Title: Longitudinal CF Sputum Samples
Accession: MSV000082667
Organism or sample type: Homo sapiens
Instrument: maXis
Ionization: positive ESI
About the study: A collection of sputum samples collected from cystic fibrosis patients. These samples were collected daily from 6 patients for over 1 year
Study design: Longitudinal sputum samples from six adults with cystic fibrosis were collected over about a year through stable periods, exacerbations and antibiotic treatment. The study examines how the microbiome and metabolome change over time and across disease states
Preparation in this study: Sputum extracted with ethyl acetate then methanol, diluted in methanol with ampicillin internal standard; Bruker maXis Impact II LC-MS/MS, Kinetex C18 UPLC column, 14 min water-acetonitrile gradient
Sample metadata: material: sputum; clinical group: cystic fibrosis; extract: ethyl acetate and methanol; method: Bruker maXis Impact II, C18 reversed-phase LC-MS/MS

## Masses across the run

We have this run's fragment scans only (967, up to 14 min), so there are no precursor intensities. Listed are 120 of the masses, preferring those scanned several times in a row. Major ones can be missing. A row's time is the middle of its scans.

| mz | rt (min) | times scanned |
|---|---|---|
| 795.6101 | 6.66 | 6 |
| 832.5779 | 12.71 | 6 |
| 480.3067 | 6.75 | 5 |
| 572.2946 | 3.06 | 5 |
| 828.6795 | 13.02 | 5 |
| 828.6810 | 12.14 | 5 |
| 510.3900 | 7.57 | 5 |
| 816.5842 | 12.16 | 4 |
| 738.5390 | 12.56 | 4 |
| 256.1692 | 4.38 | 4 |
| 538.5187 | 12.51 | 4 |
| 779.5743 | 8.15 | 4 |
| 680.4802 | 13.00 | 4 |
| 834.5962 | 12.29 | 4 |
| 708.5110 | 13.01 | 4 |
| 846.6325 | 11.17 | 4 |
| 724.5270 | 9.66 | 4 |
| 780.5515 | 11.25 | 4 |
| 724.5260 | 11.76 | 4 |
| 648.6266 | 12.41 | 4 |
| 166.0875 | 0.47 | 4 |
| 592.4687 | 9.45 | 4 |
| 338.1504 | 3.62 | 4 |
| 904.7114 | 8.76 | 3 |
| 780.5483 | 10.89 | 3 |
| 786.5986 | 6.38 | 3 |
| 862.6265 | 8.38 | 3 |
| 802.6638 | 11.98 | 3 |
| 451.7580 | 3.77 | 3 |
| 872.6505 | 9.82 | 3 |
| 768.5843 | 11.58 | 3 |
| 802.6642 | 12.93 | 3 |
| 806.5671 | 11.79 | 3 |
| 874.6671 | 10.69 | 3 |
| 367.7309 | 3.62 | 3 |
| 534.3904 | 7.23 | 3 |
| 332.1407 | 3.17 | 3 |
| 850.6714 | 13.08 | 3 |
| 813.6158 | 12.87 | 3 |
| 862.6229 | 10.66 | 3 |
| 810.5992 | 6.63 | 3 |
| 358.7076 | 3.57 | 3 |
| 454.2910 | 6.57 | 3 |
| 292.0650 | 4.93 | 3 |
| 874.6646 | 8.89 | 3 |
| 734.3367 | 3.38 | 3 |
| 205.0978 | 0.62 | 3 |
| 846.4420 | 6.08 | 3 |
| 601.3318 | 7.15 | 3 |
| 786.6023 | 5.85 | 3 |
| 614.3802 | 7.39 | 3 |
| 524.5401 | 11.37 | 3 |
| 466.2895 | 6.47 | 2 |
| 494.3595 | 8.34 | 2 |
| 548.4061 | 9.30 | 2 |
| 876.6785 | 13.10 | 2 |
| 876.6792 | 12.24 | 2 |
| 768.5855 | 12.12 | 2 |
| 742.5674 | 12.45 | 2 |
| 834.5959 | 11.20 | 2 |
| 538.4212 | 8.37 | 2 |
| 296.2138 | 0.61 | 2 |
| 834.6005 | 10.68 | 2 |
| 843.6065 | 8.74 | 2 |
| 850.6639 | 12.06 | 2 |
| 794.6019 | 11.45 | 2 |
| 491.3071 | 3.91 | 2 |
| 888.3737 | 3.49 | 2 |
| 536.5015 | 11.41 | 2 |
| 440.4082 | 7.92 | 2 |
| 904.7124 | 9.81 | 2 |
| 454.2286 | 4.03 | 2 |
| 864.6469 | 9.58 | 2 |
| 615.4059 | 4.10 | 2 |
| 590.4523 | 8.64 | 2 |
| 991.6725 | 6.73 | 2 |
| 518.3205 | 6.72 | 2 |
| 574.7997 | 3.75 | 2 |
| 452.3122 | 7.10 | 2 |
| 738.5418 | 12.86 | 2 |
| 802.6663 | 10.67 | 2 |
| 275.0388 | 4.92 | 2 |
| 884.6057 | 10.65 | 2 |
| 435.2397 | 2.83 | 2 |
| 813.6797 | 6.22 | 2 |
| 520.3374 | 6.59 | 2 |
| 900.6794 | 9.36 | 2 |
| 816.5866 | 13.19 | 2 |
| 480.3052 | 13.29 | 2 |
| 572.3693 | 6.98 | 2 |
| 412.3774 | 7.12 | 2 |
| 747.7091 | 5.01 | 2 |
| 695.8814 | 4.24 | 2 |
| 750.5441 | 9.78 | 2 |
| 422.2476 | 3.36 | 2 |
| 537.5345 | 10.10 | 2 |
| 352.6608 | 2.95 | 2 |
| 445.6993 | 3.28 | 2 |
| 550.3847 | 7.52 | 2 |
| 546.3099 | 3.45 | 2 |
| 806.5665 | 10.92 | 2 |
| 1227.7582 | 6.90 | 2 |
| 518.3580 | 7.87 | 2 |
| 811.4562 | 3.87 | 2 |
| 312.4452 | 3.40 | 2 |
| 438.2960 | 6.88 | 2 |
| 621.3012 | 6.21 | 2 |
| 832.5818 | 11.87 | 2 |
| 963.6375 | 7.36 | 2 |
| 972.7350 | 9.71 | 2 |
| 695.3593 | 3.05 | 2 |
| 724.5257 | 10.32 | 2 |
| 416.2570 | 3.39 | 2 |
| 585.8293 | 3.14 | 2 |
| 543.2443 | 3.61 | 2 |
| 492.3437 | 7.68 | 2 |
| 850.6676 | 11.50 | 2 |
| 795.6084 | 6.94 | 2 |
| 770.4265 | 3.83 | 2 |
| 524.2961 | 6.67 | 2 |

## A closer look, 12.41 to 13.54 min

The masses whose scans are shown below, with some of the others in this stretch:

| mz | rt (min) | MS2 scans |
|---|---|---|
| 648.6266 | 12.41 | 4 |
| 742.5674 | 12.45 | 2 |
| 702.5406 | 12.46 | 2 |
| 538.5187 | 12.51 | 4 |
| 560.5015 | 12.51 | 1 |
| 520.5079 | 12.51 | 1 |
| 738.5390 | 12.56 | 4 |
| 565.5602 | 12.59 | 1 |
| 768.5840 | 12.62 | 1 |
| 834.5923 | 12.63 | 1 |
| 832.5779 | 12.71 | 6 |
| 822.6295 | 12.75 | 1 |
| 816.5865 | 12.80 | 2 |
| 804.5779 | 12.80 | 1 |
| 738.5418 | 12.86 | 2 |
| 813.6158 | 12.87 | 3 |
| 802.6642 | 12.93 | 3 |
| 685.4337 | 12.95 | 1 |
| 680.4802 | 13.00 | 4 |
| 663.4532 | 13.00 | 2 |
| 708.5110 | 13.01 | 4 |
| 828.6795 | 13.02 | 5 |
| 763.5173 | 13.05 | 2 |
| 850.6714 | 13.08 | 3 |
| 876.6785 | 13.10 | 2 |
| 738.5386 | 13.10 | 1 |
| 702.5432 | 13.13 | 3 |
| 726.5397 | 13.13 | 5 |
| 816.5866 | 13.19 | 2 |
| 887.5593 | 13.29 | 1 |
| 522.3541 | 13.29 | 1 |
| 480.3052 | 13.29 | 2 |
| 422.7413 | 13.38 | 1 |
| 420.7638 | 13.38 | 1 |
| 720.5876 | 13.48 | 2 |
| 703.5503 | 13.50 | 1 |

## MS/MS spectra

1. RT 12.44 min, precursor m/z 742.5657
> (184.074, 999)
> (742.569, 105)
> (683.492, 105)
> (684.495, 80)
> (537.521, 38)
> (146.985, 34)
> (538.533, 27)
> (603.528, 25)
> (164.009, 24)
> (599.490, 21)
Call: Ion C42H81NO7P+, likely [M+H]+ of C42H80NO7P; structure open. This scan alone may not settle the call.
Peak assignments:
- 684.495 = C38H71NO7P+

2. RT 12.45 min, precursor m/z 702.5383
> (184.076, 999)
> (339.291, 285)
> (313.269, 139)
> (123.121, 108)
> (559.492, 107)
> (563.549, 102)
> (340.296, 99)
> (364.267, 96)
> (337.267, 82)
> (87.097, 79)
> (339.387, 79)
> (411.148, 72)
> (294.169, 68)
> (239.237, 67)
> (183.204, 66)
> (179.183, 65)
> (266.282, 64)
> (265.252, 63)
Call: Tentative composition C39H77NO7P+.
Peak assignments:
- 339.291 = C21H39O3+
- 265.252 = C18H33O+
- 239.237 = C16H31O+

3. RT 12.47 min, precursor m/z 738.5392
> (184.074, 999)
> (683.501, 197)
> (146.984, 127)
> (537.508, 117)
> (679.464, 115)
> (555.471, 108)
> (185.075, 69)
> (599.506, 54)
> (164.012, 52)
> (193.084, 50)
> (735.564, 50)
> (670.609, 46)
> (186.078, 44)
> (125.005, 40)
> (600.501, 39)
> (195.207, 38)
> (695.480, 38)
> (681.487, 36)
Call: Tentatively the lipid PC O-34:5 (C42H76NO7P, [M+H]+).
Peak assignments:
- 683.501 = C39H72O7P+
- 599.506 = C39H67O4+
- 537.508 = C38H65O+
- 164.012 = C4H7NO4P+
- 146.984 = C4H4O4P+

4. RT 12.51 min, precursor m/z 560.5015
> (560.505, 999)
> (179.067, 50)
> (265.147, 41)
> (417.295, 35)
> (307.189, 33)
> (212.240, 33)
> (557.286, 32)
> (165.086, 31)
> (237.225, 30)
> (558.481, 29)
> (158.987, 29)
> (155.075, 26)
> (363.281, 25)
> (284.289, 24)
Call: Ion formula C34H67NNaO3+; adduct and structure open. Another ion of the same compound would help confirm this.

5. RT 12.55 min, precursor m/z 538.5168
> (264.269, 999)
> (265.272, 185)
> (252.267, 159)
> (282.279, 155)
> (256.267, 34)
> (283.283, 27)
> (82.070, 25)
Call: Lipid: Cer 18:1;O2/16:0 (C34H67NO3, [M+H]+).
Peak assignments:
- 282.279 = C18H36NO+
- 264.269 = C18H34N+

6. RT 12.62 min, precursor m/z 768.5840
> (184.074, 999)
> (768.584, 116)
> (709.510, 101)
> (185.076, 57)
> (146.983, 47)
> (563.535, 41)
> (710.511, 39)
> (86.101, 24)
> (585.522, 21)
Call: Ion formula C44H83NO7P+; adduct and structure open. Likely class: Glycerophospholipids.

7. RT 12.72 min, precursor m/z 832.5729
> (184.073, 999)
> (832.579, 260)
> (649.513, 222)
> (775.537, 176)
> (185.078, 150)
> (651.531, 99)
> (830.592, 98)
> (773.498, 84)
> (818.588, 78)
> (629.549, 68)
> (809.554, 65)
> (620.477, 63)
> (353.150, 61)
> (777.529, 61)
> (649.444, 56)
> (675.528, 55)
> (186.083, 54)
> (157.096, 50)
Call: Ion C48H83NO8P+, likely [M+H]+ of C48H82NO8P; structure open. Likely class: Glycerophospholipids. This scan alone may not settle the call.
Peak assignments:
- 832.579 = C48H83NO8P+ precursor
- 775.537 = C45H76O8P+

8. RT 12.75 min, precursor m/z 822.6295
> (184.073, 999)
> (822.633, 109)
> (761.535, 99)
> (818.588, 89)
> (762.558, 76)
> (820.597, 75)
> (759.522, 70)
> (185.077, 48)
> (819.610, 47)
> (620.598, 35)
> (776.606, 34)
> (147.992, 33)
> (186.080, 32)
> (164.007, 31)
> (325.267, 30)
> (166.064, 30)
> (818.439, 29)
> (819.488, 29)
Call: Likely the lipid PC O-40:5 (C48H88NO7P, [M+H]+). This scan alone may not settle the call.

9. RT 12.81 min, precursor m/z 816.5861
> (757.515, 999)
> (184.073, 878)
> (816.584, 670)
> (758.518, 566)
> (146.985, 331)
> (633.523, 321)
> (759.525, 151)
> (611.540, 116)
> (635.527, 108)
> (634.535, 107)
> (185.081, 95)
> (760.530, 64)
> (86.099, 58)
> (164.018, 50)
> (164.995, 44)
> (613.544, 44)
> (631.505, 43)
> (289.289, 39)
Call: Tentative composition C46H84NNaO7P+. Likely class: Glycerophospholipids.
Peak assignments:
- 816.584 = C46H84NNaO7P+ precursor
- 758.518 = C42H74NNaO7P+
- 757.515 = C43H75NaO7P+
- 146.985 = C4H4O4P+

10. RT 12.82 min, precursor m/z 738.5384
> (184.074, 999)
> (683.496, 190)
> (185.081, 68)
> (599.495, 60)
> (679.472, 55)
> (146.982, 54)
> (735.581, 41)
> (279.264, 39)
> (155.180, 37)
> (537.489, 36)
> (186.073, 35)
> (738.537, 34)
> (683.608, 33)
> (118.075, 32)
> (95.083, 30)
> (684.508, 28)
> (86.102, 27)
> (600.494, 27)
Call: Likely the lipid PC O-34:5 (C42H76NO7P, [M+H]+).
Peak assignments:
- 679.472 = C39H68O7P+
- 185.081 = C9H13O4+

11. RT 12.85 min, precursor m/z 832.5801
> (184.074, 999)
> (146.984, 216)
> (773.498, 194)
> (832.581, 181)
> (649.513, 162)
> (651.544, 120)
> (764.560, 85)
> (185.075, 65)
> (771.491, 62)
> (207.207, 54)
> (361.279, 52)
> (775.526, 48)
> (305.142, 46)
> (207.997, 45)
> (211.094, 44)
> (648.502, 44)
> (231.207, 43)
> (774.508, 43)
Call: Likely the lipid PC 40:7 (C48H82NO8P, [M+H]+).
Peak assignments:
- 832.581 = C48H83NO8P+ precursor
- 775.526 = C45H76O8P+
- 774.508 = C44H73NO8P+
- 764.560 = C44H79NO7P+
- 146.984 = C4H4O4P+

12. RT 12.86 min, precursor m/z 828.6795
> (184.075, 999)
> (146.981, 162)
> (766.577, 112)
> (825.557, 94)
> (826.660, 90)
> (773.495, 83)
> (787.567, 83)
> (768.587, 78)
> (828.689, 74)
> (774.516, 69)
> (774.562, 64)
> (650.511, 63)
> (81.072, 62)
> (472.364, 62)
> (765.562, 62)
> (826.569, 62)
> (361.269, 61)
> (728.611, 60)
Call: Ion C48H95NO7P+, likely [M+H]+ of C48H94NO7P; structure open. This scan alone may not settle the call.
Peak assignments:
- 828.689 = C48H95NO7P+ precursor
- 728.611 = C46H83NO3P+
- 650.511 = C35H73NO7P+

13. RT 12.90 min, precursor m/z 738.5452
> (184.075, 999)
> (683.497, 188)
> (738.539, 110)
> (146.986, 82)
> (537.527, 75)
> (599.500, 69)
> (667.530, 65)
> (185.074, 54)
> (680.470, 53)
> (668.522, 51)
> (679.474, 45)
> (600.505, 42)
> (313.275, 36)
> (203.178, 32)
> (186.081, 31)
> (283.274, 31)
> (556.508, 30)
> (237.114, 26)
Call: Ion C42H77NO7P+, likely [M+H]+ of C42H76NO7P; structure open. Likely class: Glycerophospholipids.
Peak assignments:
- 738.539 = C42H77NO7P+ precursor
- 683.497 = C39H72O7P+
- 680.470 = C38H67NO7P+
- 679.474 = C39H68O7P+
- 600.505 = C38H66NO4+
- 537.527 = C35H69O3+
- 146.986 = C4H4O4P+

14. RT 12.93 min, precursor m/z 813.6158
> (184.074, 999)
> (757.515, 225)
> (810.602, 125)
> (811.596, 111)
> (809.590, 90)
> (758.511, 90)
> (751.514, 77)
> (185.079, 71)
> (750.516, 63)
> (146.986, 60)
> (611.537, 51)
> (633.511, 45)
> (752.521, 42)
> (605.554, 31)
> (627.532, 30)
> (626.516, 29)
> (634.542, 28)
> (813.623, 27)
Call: Tentative composition C46H87NO8P+. The selected precursor is its M+1 isotope peak.

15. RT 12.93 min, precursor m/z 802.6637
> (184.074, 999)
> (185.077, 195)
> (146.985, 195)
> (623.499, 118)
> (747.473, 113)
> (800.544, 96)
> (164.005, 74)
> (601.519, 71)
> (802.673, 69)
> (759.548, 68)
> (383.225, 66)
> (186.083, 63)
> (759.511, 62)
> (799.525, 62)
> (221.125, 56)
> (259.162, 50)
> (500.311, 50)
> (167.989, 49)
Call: Tentatively the lipid PC O-38:1 (C46H92NO7P, [M+H]+). This scan alone may not settle the call.
Peak assignments:
- 802.673 = C46H93NO7P+ precursor
- 623.499 = C34H72O7P+
- 146.985 = C4H4O4P+

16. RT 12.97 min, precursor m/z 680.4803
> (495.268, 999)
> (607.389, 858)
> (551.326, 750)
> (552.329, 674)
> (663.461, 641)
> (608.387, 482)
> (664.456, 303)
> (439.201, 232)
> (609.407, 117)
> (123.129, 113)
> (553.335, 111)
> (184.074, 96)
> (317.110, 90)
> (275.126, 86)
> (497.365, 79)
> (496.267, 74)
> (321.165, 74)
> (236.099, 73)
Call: Tentative composition C42H67NO4P+. Likely class: Organic phosphoric acids and derivatives.
Peak assignments:
- 664.456 = C41H63NO4P+
- 663.461 = C42H64O4P+
- 609.407 = C38H58O4P+
- 608.387 = C37H55NO4P+
- 607.389 = C38H56O4P+
- 552.329 = C33H47NO4P+
- 551.326 = C34H48O4P+
- 496.267 = C29H39NO4P+
- 495.268 = C30H40O4P+
- 439.201 = C26H32O4P+

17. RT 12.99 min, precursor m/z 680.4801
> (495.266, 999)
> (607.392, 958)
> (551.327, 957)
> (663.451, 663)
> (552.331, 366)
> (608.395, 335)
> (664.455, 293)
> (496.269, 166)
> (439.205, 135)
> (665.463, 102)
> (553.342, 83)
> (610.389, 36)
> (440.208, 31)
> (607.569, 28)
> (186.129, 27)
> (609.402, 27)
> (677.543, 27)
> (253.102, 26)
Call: Tentative composition C42H67NO4P+. Likely class: Organic phosphoric acids and derivatives.
Peak assignments:
- 663.451 = C42H64O4P+
- 607.392 = C38H56O4P+
- 553.342 = C34H50O4P+
- 551.327 = C34H48O4P+
- 495.266 = C30H40O4P+
- 439.205 = C26H32O4P+

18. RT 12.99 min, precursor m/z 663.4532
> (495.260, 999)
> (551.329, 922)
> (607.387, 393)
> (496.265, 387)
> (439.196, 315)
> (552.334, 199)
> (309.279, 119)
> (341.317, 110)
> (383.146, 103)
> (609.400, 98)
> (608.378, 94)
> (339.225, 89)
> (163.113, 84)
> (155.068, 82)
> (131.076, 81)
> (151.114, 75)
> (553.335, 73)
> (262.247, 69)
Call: [M+H]+ of C42H63O4P; best candidate, uncertain: Tris(2,4-di-tert-butylphenyl)phosphate, CC(C)(C)c1ccc(OP(=O)(Oc2ccc(C(C)(C)C)cc2C(C)(C)C)Oc2ccc(C(C)(C)C)cc2C(C)(C)C)c(C(C)(C)C)c1.

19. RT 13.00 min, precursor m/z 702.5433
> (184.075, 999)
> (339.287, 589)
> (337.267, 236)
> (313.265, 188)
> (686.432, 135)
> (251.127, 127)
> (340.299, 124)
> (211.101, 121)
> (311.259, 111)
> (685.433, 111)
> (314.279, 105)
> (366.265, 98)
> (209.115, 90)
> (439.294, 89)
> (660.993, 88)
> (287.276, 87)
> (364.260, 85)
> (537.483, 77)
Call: Tentative composition C39H77NO7P+. Likely class: Glycerophospholipids.
Peak assignments:
- 366.265 = C21H36NO4+
- 364.260 = C18H39NO4P+
- 311.259 = C19H35O3+
- 287.276 = C21H35+
- 251.127 = C14H19O4+

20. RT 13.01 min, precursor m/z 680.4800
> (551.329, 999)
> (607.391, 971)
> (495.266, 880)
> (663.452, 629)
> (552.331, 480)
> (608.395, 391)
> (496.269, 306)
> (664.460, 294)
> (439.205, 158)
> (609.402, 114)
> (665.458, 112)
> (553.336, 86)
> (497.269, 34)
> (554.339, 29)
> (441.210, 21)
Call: Comes out with scan 18, and together they fit one molecule, C42H63O4P, as [M+H]+ there and [M+NH4]+ here. The ion is then C42H67NO4P+.
Peak assignments:
- 663.452 = C42H64O4P+
- 607.391 = C38H56O4P+
- 551.329 = C34H48O4P+
- 495.266 = C30H40O4P+
- 439.205 = C26H32O4P+

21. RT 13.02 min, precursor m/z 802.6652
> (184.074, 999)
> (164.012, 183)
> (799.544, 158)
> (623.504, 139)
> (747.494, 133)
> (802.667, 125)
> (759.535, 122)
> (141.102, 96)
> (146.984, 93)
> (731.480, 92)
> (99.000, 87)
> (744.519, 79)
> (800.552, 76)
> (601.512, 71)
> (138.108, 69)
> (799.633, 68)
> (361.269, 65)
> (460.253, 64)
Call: Likely the lipid PC O-38:1 (C46H92NO7P, [M+H]+).
Peak assignments:
- 802.667 = C46H93NO7P+ precursor
- 623.504 = C34H72O7P+
- 146.984 = C4H4O4P+

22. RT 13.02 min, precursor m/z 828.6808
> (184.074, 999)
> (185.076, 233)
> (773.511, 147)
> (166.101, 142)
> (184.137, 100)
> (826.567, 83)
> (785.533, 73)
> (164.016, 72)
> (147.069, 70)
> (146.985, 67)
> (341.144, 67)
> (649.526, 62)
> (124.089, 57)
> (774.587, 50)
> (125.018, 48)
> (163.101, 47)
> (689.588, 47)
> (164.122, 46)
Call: Tentatively the lipid PC O-40:2 (C48H94NO7P, [M+H]+).
Peak assignments:
- 689.588 = C40H82O6P+
- 649.526 = C36H74O7P+
- 146.985 = C4H4O4P+

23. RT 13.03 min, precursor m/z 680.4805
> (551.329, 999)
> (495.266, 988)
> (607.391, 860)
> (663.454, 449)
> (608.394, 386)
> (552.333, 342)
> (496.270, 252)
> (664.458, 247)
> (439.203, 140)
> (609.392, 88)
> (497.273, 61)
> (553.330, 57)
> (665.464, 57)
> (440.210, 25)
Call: Appears at about the same time as scan 18, and together they fit one molecule, C42H63O4P, as [M+H]+ there and [M+NH4]+ here. So this ion is probably C42H67NO4P+.
Peak assignments:
- 664.458 = C41H63NO4P+
- 663.454 = C42H64O4P+
- 607.391 = C38H56O4P+
- 551.329 = C34H48O4P+
- 495.266 = C30H40O4P+
- 439.203 = C26H32O4P+

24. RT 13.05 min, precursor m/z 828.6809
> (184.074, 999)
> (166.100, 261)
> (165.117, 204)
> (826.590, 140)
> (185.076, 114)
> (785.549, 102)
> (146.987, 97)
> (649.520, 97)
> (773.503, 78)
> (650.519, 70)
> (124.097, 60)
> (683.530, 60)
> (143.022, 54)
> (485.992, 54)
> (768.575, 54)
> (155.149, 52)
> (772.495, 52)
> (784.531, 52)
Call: Tentatively the lipid PC O-40:2 (C48H94NO7P, [M+H]+).
Peak assignments:
- 650.519 = C35H73NO7P+
- 649.520 = C36H74O7P+

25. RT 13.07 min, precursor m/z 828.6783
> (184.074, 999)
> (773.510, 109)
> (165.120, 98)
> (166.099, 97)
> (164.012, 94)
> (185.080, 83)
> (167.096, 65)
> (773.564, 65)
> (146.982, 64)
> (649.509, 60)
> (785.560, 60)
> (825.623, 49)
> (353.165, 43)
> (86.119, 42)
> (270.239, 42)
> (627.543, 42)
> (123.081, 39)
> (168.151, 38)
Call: Tentatively the lipid PC O-40:2 (C48H94NO7P, [M+H]+). This scan alone may not settle the call.

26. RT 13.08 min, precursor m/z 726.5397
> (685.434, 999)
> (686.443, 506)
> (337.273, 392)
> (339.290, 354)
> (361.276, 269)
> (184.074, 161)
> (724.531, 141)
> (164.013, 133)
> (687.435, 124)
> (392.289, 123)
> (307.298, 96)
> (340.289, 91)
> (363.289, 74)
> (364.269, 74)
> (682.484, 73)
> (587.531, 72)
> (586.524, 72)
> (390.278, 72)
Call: Ion formula C41H77NO7P+; adduct and structure open. This scan alone may not settle the call. Much of the strong signal is not assigned to this ion.

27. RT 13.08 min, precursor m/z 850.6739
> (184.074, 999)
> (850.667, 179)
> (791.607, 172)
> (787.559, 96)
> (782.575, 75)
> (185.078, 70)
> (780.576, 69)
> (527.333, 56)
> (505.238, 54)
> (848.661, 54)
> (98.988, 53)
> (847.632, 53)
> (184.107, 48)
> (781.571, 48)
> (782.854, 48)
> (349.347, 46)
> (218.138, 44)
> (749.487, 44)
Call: Ion C50H93NO7P+, likely [M+H]+ of C50H92NO7P; structure open. Likely class: Glycerophospholipids. This scan alone may not settle the call.
Peak assignments:
- 791.607 = C47H84O7P+
- 349.347 = C24H45O+
- 218.138 = C10H20NO4+

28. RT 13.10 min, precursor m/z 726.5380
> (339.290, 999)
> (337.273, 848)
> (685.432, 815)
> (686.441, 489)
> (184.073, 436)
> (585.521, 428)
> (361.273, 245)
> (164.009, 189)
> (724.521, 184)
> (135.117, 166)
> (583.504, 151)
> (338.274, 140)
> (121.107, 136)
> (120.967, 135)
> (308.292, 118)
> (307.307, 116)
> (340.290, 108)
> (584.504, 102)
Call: Tentative composition C41H77NO7P+. Likely class: Glycerophospholipids.
Peak assignments:
- 361.273 = C23H37O3+
- 339.290 = C21H39O3+
- 337.273 = C21H37O3+
- 135.117 = C10H15+
- 120.967 = C2H2O4P+

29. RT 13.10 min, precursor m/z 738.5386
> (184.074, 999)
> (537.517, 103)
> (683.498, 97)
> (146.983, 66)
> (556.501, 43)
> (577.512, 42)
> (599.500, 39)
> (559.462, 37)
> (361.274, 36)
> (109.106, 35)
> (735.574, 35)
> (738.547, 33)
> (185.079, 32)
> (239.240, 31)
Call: Likely the lipid PC O-34:5 (C42H76NO7P, [M+H]+).
Peak assignments:
- 738.547 = C42H77NO7P+ precursor
- 683.498 = C39H72O7P+
- 146.983 = C4H4O4P+

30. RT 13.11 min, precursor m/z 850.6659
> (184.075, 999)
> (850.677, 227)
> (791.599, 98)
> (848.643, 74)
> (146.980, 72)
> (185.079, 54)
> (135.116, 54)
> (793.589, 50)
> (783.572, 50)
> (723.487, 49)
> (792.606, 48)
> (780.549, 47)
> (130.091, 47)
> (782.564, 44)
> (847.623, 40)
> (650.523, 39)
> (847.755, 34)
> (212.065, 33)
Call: Likely the lipid PC O-42:5 (C50H92NO7P, [M+H]+).
Peak assignments:
- 850.677 = C50H93NO7P+ precursor
- 791.599 = C47H84O7P+
- 135.116 = C10H15+

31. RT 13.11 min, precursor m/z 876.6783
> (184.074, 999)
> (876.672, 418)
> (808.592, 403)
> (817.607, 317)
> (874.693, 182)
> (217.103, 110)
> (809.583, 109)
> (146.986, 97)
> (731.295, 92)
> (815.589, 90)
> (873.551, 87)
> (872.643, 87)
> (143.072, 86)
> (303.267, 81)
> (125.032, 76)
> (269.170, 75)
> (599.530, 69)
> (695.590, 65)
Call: Tentatively the lipid PC O-44:6 (C52H94NO7P, [M+H]+). This scan alone may not settle the call.
Peak assignments:
- 817.607 = C49H86O7P+
- 303.267 = C21H35O+
- 217.103 = C17H13+
- 146.986 = C4H4O4P+
- 143.072 = C7H11O3+

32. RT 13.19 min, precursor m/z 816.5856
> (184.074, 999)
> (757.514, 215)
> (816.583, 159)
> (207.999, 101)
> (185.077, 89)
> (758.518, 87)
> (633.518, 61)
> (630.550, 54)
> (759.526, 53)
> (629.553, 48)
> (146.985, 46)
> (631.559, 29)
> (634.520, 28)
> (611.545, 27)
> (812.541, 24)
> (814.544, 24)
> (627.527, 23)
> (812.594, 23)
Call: Tentative composition C46H84NNaO7P+. Likely class: Glycerophospholipids.
Peak assignments:
- 816.583 = C46H84NNaO7P+ precursor
- 759.526 = C43H77NaO7P+
- 757.514 = C43H75NaO7P+
- 207.999 = C3H8NNaO6P+
- 146.985 = C4H4O4P+

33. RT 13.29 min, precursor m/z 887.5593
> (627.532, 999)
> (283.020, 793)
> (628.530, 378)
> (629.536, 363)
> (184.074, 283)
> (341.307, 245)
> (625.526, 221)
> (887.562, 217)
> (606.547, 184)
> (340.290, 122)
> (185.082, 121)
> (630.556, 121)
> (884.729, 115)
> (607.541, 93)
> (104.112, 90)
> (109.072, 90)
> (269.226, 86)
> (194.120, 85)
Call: Tentative composition C45H85NaO13P+.
Peak assignments:
- 887.562 = C45H85NaO13P+ precursor
- 341.307 = C21H41O3+
- 185.082 = C9H13O4+

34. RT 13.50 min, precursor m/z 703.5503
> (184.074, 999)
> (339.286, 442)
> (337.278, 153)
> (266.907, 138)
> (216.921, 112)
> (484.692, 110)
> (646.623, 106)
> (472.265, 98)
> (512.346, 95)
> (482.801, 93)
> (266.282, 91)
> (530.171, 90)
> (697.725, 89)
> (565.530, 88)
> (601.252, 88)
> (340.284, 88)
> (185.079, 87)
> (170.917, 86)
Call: Tentative composition C39H77NO7P+. The selected precursor is its M+1 isotope peak.

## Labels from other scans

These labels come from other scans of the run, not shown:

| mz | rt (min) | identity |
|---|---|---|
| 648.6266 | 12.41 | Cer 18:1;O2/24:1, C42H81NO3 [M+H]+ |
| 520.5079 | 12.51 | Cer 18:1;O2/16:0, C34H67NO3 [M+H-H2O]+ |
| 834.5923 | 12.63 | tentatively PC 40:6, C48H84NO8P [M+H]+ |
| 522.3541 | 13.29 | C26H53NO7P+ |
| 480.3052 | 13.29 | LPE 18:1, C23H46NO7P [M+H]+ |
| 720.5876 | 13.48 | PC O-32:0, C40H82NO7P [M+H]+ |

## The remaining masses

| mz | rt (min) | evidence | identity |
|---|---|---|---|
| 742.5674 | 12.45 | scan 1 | probably C42H80NO7P [M+H]+ |
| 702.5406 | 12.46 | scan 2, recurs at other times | tentatively C39H77NO7P+ (perhaps background, or a peak's tail) |
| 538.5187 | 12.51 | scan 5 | Cer 18:1;O2/16:0, C34H67NO3 [M+H]+ |
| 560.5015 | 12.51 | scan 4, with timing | probably [M+Na]+ of the molecule that gives 538.5187 (Cer 18:1;O2/16:0) |
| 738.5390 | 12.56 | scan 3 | tentatively PC O-34:5, C42H76NO7P [M+H]+ |
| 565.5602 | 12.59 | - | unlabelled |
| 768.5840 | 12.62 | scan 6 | C44H83NO7P+ |
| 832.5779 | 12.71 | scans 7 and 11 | likely PC 40:7, C48H82NO8P [M+H]+ |
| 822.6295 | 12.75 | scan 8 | likely PC O-40:5, C48H88NO7P [M+H]+ |
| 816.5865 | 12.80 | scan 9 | tentatively C46H84NNaO7P+ |
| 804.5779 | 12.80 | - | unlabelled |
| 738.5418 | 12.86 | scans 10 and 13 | likely PC O-34:5, C42H76NO7P [M+H]+ |
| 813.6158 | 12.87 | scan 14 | perhaps an isotope peak of C46H87NO8P+ |
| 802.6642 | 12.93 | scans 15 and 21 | likely PC O-38:1, C46H92NO7P [M+H]+ |
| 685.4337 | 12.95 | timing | probably [M+Na]+ of the molecule that gives 663.4532 (tentatively Tris(2,4-di-tert-butylphenyl)phosphate), usually a lab contaminant |
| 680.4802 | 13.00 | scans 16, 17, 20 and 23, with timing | probably [M+NH4]+ of the molecule that gives 663.4532 (tentatively Tris(2,4-di-tert-butylphenyl)phosphate), usually a lab contaminant |
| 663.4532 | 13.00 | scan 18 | tentatively Tris(2,4-di-tert-butylphenyl)phosphate, C42H63O4P [M+H]+, usually a lab contaminant |
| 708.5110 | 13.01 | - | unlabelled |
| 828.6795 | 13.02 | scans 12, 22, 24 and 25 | tentatively PC O-40:2, C48H94NO7P [M+H]+ |
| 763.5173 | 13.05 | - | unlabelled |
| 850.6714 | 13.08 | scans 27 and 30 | likely PC O-42:5, C50H92NO7P [M+H]+ |
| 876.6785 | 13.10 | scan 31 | tentatively PC O-44:6, C52H94NO7P [M+H]+ |
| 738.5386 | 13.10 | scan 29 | likely PC O-34:5, C42H76NO7P [M+H]+ |
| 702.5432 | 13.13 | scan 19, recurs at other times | tentatively C39H77NO7P+ (perhaps background, or a peak's tail) |
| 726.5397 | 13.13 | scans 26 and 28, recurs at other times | probably C41H77NO7P+ (the spectrum may be mixed) (perhaps background, or a peak's tail) |
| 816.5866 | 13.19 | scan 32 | tentatively C46H84NNaO7P+ |
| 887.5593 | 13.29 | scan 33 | tentatively C45H85NaO13P+ |
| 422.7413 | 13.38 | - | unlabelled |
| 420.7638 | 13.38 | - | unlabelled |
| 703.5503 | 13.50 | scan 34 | perhaps an isotope peak of C39H77NO7P+ |

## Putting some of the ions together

- At 12.51 min, 2 masses probably come from one molecule, Cer 18:1;O2/16:0 (C34H67NO3): 538.5187 [M+H]+ and 560.5015 [M+Na]+.
- At 13.00 min, 3 masses probably come from one molecule, tentatively Tris(2,4-di-tert-butylphenyl)phosphate (C42H63O4P), usually a lab contaminant: 663.4532 [M+H]+, 685.4337 [M+Na]+ and 680.4802 [M+NH4]+.